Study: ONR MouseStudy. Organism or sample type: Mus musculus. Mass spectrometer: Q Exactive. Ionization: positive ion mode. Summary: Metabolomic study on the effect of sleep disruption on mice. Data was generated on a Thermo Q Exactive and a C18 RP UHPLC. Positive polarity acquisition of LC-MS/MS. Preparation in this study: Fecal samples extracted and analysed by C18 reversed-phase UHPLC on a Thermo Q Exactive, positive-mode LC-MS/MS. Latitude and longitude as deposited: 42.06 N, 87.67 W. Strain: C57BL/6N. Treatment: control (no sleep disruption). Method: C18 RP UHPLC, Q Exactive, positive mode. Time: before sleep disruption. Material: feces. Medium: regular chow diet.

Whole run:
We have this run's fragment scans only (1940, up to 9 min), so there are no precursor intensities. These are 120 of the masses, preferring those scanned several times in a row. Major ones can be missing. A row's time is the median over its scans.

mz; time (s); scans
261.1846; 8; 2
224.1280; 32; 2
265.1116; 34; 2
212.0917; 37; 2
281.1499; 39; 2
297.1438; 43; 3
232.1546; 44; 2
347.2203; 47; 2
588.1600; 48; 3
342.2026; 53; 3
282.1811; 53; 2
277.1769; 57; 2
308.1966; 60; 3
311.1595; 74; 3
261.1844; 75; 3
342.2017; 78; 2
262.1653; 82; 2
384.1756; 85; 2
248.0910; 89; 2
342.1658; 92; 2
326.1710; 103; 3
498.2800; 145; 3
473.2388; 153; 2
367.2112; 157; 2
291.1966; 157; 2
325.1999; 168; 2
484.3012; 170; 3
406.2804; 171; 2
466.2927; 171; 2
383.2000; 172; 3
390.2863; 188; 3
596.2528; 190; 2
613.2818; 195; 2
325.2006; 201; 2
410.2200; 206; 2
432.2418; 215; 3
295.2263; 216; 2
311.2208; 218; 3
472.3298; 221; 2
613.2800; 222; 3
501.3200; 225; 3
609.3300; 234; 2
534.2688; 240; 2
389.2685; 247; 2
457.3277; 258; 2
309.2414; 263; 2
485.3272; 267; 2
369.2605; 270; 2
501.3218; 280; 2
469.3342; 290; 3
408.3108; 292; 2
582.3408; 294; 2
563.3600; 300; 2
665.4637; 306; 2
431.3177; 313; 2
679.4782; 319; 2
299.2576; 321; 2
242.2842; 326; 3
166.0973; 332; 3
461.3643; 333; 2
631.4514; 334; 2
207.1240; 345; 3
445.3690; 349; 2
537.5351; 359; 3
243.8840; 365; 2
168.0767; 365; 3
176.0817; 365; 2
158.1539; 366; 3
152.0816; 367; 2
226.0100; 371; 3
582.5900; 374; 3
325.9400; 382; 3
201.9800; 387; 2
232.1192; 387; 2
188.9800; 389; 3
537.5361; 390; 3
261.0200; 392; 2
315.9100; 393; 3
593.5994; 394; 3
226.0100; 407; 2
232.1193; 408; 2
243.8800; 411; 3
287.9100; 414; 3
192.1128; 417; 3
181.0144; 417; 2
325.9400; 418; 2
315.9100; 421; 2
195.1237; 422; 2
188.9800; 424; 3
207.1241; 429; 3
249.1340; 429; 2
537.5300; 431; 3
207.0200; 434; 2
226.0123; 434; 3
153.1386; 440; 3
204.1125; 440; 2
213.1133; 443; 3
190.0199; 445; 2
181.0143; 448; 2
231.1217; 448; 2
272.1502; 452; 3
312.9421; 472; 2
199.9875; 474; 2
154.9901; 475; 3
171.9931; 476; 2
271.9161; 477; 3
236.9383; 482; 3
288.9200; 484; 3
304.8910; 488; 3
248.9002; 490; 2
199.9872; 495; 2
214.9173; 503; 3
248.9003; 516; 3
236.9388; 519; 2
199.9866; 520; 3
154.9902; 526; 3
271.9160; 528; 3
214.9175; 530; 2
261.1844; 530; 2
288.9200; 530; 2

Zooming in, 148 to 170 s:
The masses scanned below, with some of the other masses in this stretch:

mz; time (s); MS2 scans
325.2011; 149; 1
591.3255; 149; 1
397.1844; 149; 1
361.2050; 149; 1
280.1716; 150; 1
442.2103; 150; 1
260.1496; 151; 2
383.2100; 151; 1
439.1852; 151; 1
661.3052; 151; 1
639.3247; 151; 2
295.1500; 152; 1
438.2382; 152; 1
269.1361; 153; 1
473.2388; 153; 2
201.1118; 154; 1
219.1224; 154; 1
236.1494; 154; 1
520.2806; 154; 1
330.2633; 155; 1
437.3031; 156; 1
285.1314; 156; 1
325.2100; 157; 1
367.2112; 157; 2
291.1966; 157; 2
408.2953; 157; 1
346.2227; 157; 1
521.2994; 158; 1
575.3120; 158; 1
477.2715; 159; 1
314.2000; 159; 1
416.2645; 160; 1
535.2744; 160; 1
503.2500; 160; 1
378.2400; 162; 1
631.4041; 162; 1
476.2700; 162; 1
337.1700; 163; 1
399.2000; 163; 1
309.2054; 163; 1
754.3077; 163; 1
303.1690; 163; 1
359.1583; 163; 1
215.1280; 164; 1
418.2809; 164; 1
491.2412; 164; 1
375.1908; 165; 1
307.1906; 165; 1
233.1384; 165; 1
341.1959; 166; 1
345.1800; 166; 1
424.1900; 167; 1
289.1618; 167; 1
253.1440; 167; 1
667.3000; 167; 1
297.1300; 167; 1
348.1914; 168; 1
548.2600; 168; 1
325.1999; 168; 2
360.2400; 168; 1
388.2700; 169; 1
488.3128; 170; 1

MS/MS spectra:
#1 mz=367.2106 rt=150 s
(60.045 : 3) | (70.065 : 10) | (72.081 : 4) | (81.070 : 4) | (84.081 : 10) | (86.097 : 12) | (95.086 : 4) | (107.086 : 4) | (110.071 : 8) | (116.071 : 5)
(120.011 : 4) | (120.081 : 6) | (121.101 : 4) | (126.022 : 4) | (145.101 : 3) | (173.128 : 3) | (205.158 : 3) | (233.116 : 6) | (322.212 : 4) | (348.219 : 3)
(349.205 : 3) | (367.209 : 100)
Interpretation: Mass differences fit C6H10O5 to 205.158. By mass alone: 120.081 C8H10N+, 116.071 C5H10NO2+, 107.086 C8H11+, 95.086 C7H11+, 86.097 C5H12N+, 84.081 C5H10N+, 81.070 C6H9+, 72.081 C4H10N+, 70.065 C4H8N+, 60.045 C2H6NO+.

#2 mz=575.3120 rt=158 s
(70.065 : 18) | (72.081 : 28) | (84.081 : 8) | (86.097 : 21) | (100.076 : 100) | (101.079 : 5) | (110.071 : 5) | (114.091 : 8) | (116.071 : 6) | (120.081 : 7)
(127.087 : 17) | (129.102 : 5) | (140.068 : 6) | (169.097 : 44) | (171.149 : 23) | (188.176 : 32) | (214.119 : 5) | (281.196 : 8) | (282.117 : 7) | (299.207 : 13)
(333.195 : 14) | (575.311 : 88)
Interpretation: By mass alone: 120.081 C8H10N+, 116.071 C5H10NO2+, 86.097 C5H12N+, 84.081 C5H10N+, 72.081 C4H10N+, 70.065 C4H8N+. Ranked ion formulas (unconfirmed): C34H43N2O6+, score 0.24.

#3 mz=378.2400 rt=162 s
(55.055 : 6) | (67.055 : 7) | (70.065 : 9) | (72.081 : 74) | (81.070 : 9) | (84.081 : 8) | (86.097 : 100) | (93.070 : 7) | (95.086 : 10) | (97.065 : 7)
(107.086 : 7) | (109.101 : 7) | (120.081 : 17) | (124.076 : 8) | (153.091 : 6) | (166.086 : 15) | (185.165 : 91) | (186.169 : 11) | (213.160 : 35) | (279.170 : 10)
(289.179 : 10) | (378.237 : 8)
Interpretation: [M+H]+ of C20H31N3O4; a weak lead is Val-Ile-Phe, CCC(C)C(NC(=O)C(N)C(C)C)C(=O)NC(Cc1ccccc1)C(=O)O or something close to it. Class: Polypeptides.
Annotated peaks:
  55.055 = C4H7+
  67.055 = C5H7+
  70.065 = C4H8N+
  72.081 = C4H10N+
  81.070 = C6H9+
  84.081 = C5H10N+
  86.097 = C5H12N+
  93.070 = C7H9+
  95.086 = C7H11+
  97.065 = C6H9O+
  107.086 = C8H11+
  109.101 = C8H13+
  120.081 = C8H10N+
  124.076 = C7H10NO+
  153.091 = C9H13O2+
  166.086 = C9H12NO2+
  185.165 = C10H21N2O+ (loss of C10H11NO3)
  213.160 = C11H21N2O2+ (loss of C9H11NO2)
  279.170 = C15H23N2O3+ (loss of C5H9NO)
  289.179 = C18H25O3+ (loss of C2H7N3O)
  378.237 = C20H32N3O4+ (precursor)

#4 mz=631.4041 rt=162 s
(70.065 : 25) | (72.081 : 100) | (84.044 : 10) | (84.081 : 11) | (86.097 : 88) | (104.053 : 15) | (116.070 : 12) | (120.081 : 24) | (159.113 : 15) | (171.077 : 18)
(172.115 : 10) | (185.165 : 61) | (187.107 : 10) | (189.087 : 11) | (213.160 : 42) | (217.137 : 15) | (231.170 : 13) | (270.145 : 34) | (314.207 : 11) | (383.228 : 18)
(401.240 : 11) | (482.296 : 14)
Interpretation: [M+H]+ of C29H54N6O9; a weak lead is CC(C)CC(N)C(=O)NC(C(=O)NC(C(=O)NC(C(=O)NC(CO)C(=O)NC(CC(C)C)C(=O)O)C(C)C)C(C)O)C(C)C or something close to it.
Annotated peaks:
  70.065 = C4H8N+
  72.081 = C4H10N+
  84.044 = C4H6NO+
  84.081 = C5H10N+
  86.097 = C5H12N+
  116.070 = C5H10NO2+
  120.081 = C8H10N+
  159.113 = C7H15N2O2+
  171.077 = C7H11N2O3+
  185.165 = C10H21N2O+
  187.107 = C8H15N2O3+
  213.160 = C11H21N2O2+
  231.170 = C11H23N2O3+
  270.145 = C12H20N3O4+
  314.207 = C15H28N3O4+
  401.240 = C18H33N4O6+
  482.296 = C23H40N5O6+ (loss of C6H15NO3)

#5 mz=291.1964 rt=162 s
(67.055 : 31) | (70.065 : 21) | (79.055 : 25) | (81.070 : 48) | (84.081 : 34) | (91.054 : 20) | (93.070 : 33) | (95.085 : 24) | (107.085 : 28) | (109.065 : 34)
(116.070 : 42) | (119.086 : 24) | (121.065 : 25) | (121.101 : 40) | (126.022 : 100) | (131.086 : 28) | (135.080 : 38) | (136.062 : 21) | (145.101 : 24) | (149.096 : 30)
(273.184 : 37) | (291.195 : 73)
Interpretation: By mass alone: 145.101 C11H13+, 131.086 C10H11+, 119.086 C9H11+, 107.085 C8H11+, 95.085 C7H11+, 93.070 C7H9+, 91.054 C7H7+, 84.081 C5H10N+, 81.070 C6H9+, 79.055 C6H7+, 70.065 C4H8N+, 67.055 C5H7+.

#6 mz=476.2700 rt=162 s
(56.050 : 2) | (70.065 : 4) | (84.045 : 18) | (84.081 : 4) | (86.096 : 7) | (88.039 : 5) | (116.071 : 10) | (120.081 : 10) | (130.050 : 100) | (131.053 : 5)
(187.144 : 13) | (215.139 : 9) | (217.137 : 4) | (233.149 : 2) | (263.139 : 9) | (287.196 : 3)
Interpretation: By mass alone: 130.050 C5H8NO3+, 120.081 C8H10N+, 116.071 C5H10NO2+, 86.096 C5H12N+, 84.045 C4H6NO+.

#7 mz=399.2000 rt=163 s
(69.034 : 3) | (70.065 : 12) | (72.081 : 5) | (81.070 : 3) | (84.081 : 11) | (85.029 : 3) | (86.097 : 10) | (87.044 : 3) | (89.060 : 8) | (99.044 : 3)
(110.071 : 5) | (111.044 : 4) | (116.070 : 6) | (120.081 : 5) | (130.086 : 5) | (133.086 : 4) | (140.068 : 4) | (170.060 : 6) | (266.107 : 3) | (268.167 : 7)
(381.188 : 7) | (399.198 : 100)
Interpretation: Mass differences fit H2O to 381.188. By mass alone: 120.081 C8H10N+, 116.070 C5H10NO2+, 89.060 C4H9O2+, 87.044 C4H7O2+, 86.097 C5H12N+, 85.029 C4H5O2+, 84.081 C5H10N+, 81.070 C6H9+, 72.081 C4H10N+, 70.065 C4H8N+. Ranked ion formulas (unconfirmed): C19H28N4NaO4+, score 0.10.

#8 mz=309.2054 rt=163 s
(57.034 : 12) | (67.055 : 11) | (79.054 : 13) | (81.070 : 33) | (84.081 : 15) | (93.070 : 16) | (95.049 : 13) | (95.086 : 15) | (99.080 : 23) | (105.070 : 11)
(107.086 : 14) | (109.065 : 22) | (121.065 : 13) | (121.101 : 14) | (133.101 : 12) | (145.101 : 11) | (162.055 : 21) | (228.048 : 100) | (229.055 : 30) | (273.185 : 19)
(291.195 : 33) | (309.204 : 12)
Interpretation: Mass differences fit H2O to 291.195, 2 H2O to 273.185. By mass alone: 145.101 C11H13+, 107.086 C8H11+, 105.070 C8H9+, 95.086 C7H11+, 93.070 C7H9+, 84.081 C5H10N+, 81.070 C6H9+, 79.054 C6H7+, 67.055 C5H7+, 57.034 C3H5O+.

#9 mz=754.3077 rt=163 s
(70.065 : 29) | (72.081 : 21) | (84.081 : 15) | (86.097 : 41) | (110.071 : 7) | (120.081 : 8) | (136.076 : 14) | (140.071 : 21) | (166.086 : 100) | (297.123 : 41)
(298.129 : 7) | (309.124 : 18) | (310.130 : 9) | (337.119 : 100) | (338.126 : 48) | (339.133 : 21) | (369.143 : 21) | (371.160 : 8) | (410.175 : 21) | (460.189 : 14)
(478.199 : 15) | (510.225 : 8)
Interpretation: By mass alone: 120.081 C8H10N+, 86.097 C5H12N+, 84.081 C5H10N+, 72.081 C4H10N+, 70.065 C4H8N+.

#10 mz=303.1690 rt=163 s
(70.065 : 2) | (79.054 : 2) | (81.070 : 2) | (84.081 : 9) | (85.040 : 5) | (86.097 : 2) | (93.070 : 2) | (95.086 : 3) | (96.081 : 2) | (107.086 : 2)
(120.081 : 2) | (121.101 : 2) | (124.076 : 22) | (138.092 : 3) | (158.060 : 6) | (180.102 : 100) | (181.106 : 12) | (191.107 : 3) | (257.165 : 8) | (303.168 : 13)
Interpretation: Tentative composition C17H23N2O3+.
Annotated peaks:
  84.081 = C5H10N+
  85.040 = C3H5N2O+
  124.076 = C7H10NO+ (loss of C10H13NO2)
  158.060 = C10H8NO+ (loss of C7H15NO2)
  180.102 = C10H14NO2+ (loss of C7H9NO)
  257.165 = C16H21N2O+ (loss of CH2O2)
  303.168 = C17H23N2O3+ (precursor)

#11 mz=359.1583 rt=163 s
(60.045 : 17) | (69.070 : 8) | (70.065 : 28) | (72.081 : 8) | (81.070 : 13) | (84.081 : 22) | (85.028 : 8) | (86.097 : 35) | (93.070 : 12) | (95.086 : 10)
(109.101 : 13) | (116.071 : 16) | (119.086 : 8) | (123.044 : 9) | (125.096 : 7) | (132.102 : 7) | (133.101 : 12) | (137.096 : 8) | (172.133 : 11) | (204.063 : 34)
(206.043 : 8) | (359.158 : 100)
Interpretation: C17H24N2NaO5+; most likely C17H24N2O5 as [M+Na]+. No structure assigned. This scan alone may not settle the call.
Annotated peaks:
  60.045 = C2H6NO+
  69.070 = C5H9+
  70.065 = C4H8N+
  72.081 = C4H10N+
  81.070 = C6H9+
  84.081 = C5H10N+
  85.028 = C4H5O2+
  86.097 = C5H12N+
  93.070 = C7H9+
  95.086 = C7H11+
  109.101 = C8H13+
  116.071 = C5H10NO2+
  119.086 = C9H11+
  123.044 = C7H7O2+
  125.096 = C8H13O+
  132.102 = C6H14NO2+
  137.096 = C9H13O+
  172.133 = C9H18NO2+ (loss of C8H6NNaO3)
  204.063 = C9H11NNaO3+ (loss of C8H13NO2)
  206.043 = C8H9NNaO4+ (loss of C9H15NO)
  359.158 = C17H24N2NaO5+ (precursor)

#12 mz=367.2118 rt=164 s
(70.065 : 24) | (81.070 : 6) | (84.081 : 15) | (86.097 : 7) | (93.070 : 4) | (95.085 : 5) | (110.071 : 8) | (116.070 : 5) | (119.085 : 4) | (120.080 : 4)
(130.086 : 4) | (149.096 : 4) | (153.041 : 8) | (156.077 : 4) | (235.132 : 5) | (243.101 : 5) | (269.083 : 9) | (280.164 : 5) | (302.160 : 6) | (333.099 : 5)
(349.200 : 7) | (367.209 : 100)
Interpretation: Mass differences fit H2O to 349.200. By mass alone: 120.080 C8H10N+, 119.085 C9H11+, 116.070 C5H10NO2+, 95.085 C7H11+, 93.070 C7H9+, 86.097 C5H12N+, 84.081 C5H10N+, 81.070 C6H9+, 70.065 C4H8N+.

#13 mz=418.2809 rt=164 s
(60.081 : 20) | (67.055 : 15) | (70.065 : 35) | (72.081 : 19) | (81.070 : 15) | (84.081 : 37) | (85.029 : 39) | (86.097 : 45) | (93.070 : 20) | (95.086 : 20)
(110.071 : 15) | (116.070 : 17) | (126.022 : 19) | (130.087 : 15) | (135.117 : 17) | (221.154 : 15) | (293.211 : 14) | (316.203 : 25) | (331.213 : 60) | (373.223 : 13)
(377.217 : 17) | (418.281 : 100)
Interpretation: A weak lead: CAR 14:1;O3, C21H39NO7, [M+H]+. This scan alone may not settle the call.
Annotated peaks:
  60.081 = C3H10N+
  67.055 = C5H7+
  70.065 = C4H8N+
  72.081 = C4H10N+
  81.070 = C6H9+
  84.081 = C5H10N+
  85.029 = C4H5O2+
  86.097 = C5H12N+
  93.070 = C7H9+
  95.086 = C7H11+
  116.070 = C5H10NO2+
  130.087 = C6H12NO2+
  135.117 = C10H15+
  221.154 = C14H21O2+
  293.211 = C18H29O3+
  316.203 = C20H28O3+•
  331.213 = C17H31O6+ (loss of C4H9NO)
  373.223 = C19H33O7+ (loss of C2H7N)
  418.281 = C21H40NO7+ (precursor)

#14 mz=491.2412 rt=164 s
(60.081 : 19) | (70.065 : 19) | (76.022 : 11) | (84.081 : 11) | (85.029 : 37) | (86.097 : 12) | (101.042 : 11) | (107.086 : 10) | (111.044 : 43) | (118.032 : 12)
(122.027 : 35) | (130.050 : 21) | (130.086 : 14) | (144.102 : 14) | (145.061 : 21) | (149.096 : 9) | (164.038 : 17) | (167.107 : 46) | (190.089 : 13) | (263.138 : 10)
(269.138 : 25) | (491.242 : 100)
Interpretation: Tentative composition C22H39N2O8S+.
Annotated peaks:
  60.081 = C3H10N+
  70.065 = C4H8N+
  76.022 = C2H6NS+
  84.081 = C5H10N+
  85.029 = C4H5O2+
  86.097 = C5H12N+
  101.042 = C5H9S+
  107.086 = C8H11+
  111.044 = C6H7O2+
  118.032 = C4H8NOS+
  122.027 = C3H8NO2S+
  130.050 = C5H8NO3+
  130.086 = C6H12NO2+
  144.102 = C7H14NO2+
  145.061 = C5H9N2O3+
  149.096 = C10H13O+
  164.038 = C5H10NO3S+
  167.107 = C10H15O2+
  190.089 = C8H16NO2S+
  263.138 = C14H19N2O3+
  491.242 = C22H39N2O8S+ (precursor)

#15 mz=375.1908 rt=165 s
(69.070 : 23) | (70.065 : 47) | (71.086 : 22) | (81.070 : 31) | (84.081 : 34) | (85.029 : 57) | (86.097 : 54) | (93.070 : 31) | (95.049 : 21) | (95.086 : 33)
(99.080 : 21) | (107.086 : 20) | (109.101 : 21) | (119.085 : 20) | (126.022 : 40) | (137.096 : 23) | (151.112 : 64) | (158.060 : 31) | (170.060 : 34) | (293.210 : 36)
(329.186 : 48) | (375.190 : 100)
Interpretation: Tentative composition C20H27N2O5+. This scan alone may not settle the call.
Annotated peaks:
  69.070 = C5H9+
  70.065 = C4H8N+
  71.086 = C5H11+
  81.070 = C6H9+
  84.081 = C5H10N+
  85.029 = C4H5O2+
  86.097 = C5H12N+
  93.070 = C7H9+
  95.049 = C6H7O+
  95.086 = C7H11+
  99.080 = C6H11O+
  107.086 = C8H11+
  109.101 = C8H13+
  119.085 = C9H11+
  137.096 = C9H13O+
  151.112 = C10H15O+
  158.060 = C10H8NO+
  170.060 = C11H8NO+
  329.186 = C19H25N2O3+ (loss of CH2O2)
  375.190 = C20H27N2O5+ (precursor)

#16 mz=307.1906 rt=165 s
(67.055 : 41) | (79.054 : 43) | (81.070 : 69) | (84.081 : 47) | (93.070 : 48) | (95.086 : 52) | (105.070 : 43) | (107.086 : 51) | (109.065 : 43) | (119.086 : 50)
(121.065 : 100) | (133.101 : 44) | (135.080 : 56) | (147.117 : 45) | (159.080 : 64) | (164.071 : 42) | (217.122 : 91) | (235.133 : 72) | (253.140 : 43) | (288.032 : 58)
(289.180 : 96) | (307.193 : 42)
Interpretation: Mass differences fit H2O to 289.180. By mass alone: 147.117 C11H15+, 119.086 C9H11+, 107.086 C8H11+, 105.070 C8H9+, 95.086 C7H11+, 93.070 C7H9+, 84.081 C5H10N+, 81.070 C6H9+, 79.054 C6H7+, 67.055 C5H7+.

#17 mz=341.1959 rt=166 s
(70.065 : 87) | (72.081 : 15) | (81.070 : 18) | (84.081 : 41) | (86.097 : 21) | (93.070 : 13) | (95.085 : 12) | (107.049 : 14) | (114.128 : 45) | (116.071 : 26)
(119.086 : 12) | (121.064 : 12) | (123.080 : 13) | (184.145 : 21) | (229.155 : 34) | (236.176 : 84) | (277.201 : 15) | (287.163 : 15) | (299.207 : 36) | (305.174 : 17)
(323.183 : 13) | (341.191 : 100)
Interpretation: Mass differences fit 2 H2O to 305.174, 3 H2O to 287.163. By mass alone: 119.086 C9H11+, 116.071 C5H10NO2+, 114.128 C7H16N+, 95.085 C7H11+, 93.070 C7H9+, 86.097 C5H12N+, 84.081 C5H10N+, 81.070 C6H9+, 72.081 C4H10N+, 70.065 C4H8N+. Ranked ion formulas (unconfirmed): C19H25N4O2+, score 0.09.

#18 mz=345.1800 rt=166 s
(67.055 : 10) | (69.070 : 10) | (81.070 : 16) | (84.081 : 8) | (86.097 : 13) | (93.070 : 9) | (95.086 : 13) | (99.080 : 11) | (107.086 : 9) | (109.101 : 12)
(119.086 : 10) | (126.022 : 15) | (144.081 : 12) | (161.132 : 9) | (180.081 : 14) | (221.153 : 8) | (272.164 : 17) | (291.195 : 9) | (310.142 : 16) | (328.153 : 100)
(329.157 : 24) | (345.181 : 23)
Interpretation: Tentative composition C19H25N2O4+. The call may need more than this one scan.
Annotated peaks:
  67.055 = C5H7+
  69.070 = C5H9+
  81.070 = C6H9+
  84.081 = C5H10N+
  86.097 = C5H12N+
  93.070 = C7H9+
  95.086 = C7H11+
  99.080 = C6H11O+
  107.086 = C8H11+
  109.101 = C8H13+
  119.086 = C9H11+
  144.081 = C10H10N+
  161.132 = C12H17+ (loss of C7H8N2O4)
  180.081 = C13H10N+ (loss of C6H15NO4)
  221.153 = C14H21O2+ (loss of C5H4N2O2)
  272.164 = C17H22NO2+ (loss of C2H3NO2)
  310.142 = C19H20NO3+ (loss of H2O + NH3)
  328.153 = C19H22NO4+ (loss of NH3)
  345.181 = C19H25N2O4+ (precursor)

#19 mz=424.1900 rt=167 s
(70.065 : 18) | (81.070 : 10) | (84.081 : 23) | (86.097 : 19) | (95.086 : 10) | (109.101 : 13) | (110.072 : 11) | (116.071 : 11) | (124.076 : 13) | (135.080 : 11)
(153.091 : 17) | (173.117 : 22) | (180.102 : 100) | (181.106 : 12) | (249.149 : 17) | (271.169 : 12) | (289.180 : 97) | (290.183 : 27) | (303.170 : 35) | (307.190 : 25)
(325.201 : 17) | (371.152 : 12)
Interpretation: By mass alone: 116.071 C5H10NO2+, 109.101 C8H13+, 95.086 C7H11+, 86.097 C5H12N+, 84.081 C5H10N+, 81.070 C6H9+, 70.065 C4H8N+. Ranked ion formulas (unconfirmed): C20H30N3O5S+, score 0.12.

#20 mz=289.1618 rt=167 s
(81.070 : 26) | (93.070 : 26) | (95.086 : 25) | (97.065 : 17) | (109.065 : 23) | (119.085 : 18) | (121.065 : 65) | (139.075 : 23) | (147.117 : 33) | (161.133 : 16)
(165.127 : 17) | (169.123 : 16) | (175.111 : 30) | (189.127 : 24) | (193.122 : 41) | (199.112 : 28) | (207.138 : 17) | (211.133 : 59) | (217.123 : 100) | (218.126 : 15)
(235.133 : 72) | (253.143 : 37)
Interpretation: By mass alone: 161.133 C12H17+, 147.117 C11H15+, 119.085 C9H11+, 95.086 C7H11+, 93.070 C7H9+, 81.070 C6H9+.

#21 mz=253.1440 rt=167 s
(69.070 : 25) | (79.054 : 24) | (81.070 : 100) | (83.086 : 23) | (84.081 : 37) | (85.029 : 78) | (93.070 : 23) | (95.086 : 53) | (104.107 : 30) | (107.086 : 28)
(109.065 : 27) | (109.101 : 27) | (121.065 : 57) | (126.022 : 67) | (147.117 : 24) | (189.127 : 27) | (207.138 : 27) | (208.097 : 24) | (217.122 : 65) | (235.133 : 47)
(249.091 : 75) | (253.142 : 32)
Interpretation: Mass differences fit H2O to 235.133, 2 H2O to 217.122, CH2O2 + H2O to 189.127, C6H10O4 to 107.086. By mass alone: 147.117 C11H15+, 109.101 C8H13+, 107.086 C8H11+, 104.107 C5H14NO+, 95.086 C7H11+, 93.070 C7H9+, 85.029 C4H5O2+, 84.081 C5H10N+, 83.086 C6H11+, 81.070 C6H9+, 79.054 C6H7+, 69.070 C5H9+.

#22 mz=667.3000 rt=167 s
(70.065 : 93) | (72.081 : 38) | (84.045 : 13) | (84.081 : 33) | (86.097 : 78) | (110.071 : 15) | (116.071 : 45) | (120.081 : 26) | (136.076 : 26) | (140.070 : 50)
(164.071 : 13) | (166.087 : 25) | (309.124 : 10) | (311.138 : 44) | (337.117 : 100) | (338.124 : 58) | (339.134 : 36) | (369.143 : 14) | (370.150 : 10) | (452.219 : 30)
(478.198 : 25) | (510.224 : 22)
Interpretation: Tentative composition C34H43N4O10+. This scan alone may not settle the call.
Annotated peaks:
  70.065 = C4H8N+
  72.081 = C4H10N+
  84.045 = C4H6NO+
  84.081 = C5H10N+
  86.097 = C5H12N+
  110.071 = C5H8N3+
  116.071 = C5H10NO2+
  120.081 = C8H10N+
  136.076 = C8H10NO+
  140.070 = C7H10NO2+
  164.071 = C9H10NO2+
  166.087 = C9H12NO2+
  309.124 = C18H17N2O3+
  311.138 = C18H19N2O3+
  337.117 = C19H17N2O4+
  338.124 = C16H20NO7+
  339.134 = C19H19N2O4+
  370.150 = C17H24NO8+

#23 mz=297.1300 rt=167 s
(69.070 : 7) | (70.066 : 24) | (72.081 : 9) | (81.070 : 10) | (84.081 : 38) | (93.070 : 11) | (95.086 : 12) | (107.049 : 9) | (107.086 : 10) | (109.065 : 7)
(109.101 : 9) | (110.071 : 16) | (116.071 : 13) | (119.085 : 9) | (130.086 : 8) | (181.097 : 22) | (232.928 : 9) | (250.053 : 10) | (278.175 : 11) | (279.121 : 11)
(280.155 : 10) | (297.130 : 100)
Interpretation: Mass differences fit H2O to 279.121. By mass alone: 119.085 C9H11+, 116.071 C5H10NO2+, 109.101 C8H13+, 107.086 C8H11+, 95.086 C7H11+, 93.070 C7H9+, 84.081 C5H10N+, 81.070 C6H9+, 72.081 C4H10N+, 70.066 C4H8N+, 69.070 C5H9+. Ranked ion formulas (unconfirmed): C10H21N2O8+, score 0.11.

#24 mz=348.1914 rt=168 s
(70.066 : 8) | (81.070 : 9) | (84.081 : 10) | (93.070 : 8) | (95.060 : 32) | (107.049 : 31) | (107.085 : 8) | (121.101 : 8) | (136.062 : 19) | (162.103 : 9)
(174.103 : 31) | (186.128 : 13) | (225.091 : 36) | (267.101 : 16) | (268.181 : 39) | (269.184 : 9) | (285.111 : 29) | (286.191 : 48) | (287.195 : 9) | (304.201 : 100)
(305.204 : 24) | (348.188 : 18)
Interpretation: Mass differences fit CO2 to 304.201. Ranked ion formulas (unconfirmed): C18H26N3O4+, score 0.66. Top candidate: [M+H]+ of C18H25N3O4. If C18H26N3O4+: assigned ions: 304.201 C17H26N3O2+, 286.191 C17H24N3O+, 268.181 C17H22N3+, 225.091 C15H13O2+, 186.128 C13H16N+, 174.103 C10H12N3+, 162.103 C9H12N3+, 107.085 C8H11+, 107.049 C7H7O+, 95.060 C5H7N2+, 93.070 C7H9+, 84.081 C5H10N+, 81.070 C6H9+, 70.066 C4H8N+.

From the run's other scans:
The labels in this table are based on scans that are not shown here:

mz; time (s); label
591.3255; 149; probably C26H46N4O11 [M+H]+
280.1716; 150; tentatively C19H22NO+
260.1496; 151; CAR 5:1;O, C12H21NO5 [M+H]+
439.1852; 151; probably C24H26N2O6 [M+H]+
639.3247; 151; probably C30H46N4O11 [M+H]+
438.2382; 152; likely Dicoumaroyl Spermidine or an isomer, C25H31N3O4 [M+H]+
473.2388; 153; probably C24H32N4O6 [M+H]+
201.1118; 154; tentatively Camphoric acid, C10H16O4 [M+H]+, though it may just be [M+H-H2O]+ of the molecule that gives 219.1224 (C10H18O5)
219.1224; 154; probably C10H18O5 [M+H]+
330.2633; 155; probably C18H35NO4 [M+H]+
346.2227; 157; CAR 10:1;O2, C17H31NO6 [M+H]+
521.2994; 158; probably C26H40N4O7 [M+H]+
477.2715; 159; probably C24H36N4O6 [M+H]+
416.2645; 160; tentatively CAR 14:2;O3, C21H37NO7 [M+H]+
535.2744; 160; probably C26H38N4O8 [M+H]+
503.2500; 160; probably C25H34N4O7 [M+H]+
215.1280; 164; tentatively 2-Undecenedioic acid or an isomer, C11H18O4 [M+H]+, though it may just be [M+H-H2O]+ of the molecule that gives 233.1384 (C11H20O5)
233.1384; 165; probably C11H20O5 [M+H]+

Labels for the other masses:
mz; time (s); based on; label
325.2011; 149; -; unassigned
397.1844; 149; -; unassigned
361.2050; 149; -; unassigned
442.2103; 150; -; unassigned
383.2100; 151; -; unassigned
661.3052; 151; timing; probably [M+Na]+ of the molecule that gives 639.3247 (C30H46N4O11)
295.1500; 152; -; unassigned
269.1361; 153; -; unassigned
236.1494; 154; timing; probably [M+NH4]+ of the molecule that gives 219.1224 (C10H18O5)
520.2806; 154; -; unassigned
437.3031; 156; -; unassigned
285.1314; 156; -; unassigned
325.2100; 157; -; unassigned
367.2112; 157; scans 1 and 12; unassigned
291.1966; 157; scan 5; unassigned
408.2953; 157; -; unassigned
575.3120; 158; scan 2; unassigned
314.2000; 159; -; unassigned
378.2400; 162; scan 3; tentatively Val-Ile-Phe or an isomer, C20H31N3O4 [M+H]+
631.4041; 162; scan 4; tentatively CC(C)CC(N)C(=O)NC(C(=O)NC(C(=O)NC(C(=O)NC(CO)C(=O)NC(CC(C)C)C(=O)O)C(C)C)C(C)O)C(C)C or an isomer, C29H54N6O9 [M+H]+
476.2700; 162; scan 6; unassigned
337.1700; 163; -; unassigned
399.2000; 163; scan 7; unassigned
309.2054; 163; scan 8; unassigned
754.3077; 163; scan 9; unassigned
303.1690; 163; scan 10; tentatively C17H23N2O3+
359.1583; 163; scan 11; probably C17H24N2O5 [M+Na]+
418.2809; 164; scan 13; tentatively CAR 14:1;O3, C21H39NO7 [M+H]+
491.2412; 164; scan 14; tentatively C22H39N2O8S+
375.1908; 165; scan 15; tentatively C20H27N2O5+
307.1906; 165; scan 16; unassigned
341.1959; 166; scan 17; unassigned
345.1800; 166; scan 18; tentatively C19H25N2O4+
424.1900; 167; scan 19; unassigned
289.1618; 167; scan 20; unassigned
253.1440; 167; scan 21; unassigned
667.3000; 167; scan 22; tentatively C34H43N4O10+
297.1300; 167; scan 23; unassigned
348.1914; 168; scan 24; unassigned
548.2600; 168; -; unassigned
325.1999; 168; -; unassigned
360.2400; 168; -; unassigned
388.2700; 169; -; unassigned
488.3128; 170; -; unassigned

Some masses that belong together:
- At 151 s, 2 masses probably come from one molecule, C30H46N4O11: 639.3247 [M+H]+ and 661.3052 [M+Na]+.
- At 154 s, 2 masses probably come from one molecule, C10H18O5: 219.1224 [M+H]+ and 236.1494 [M+NH4]+.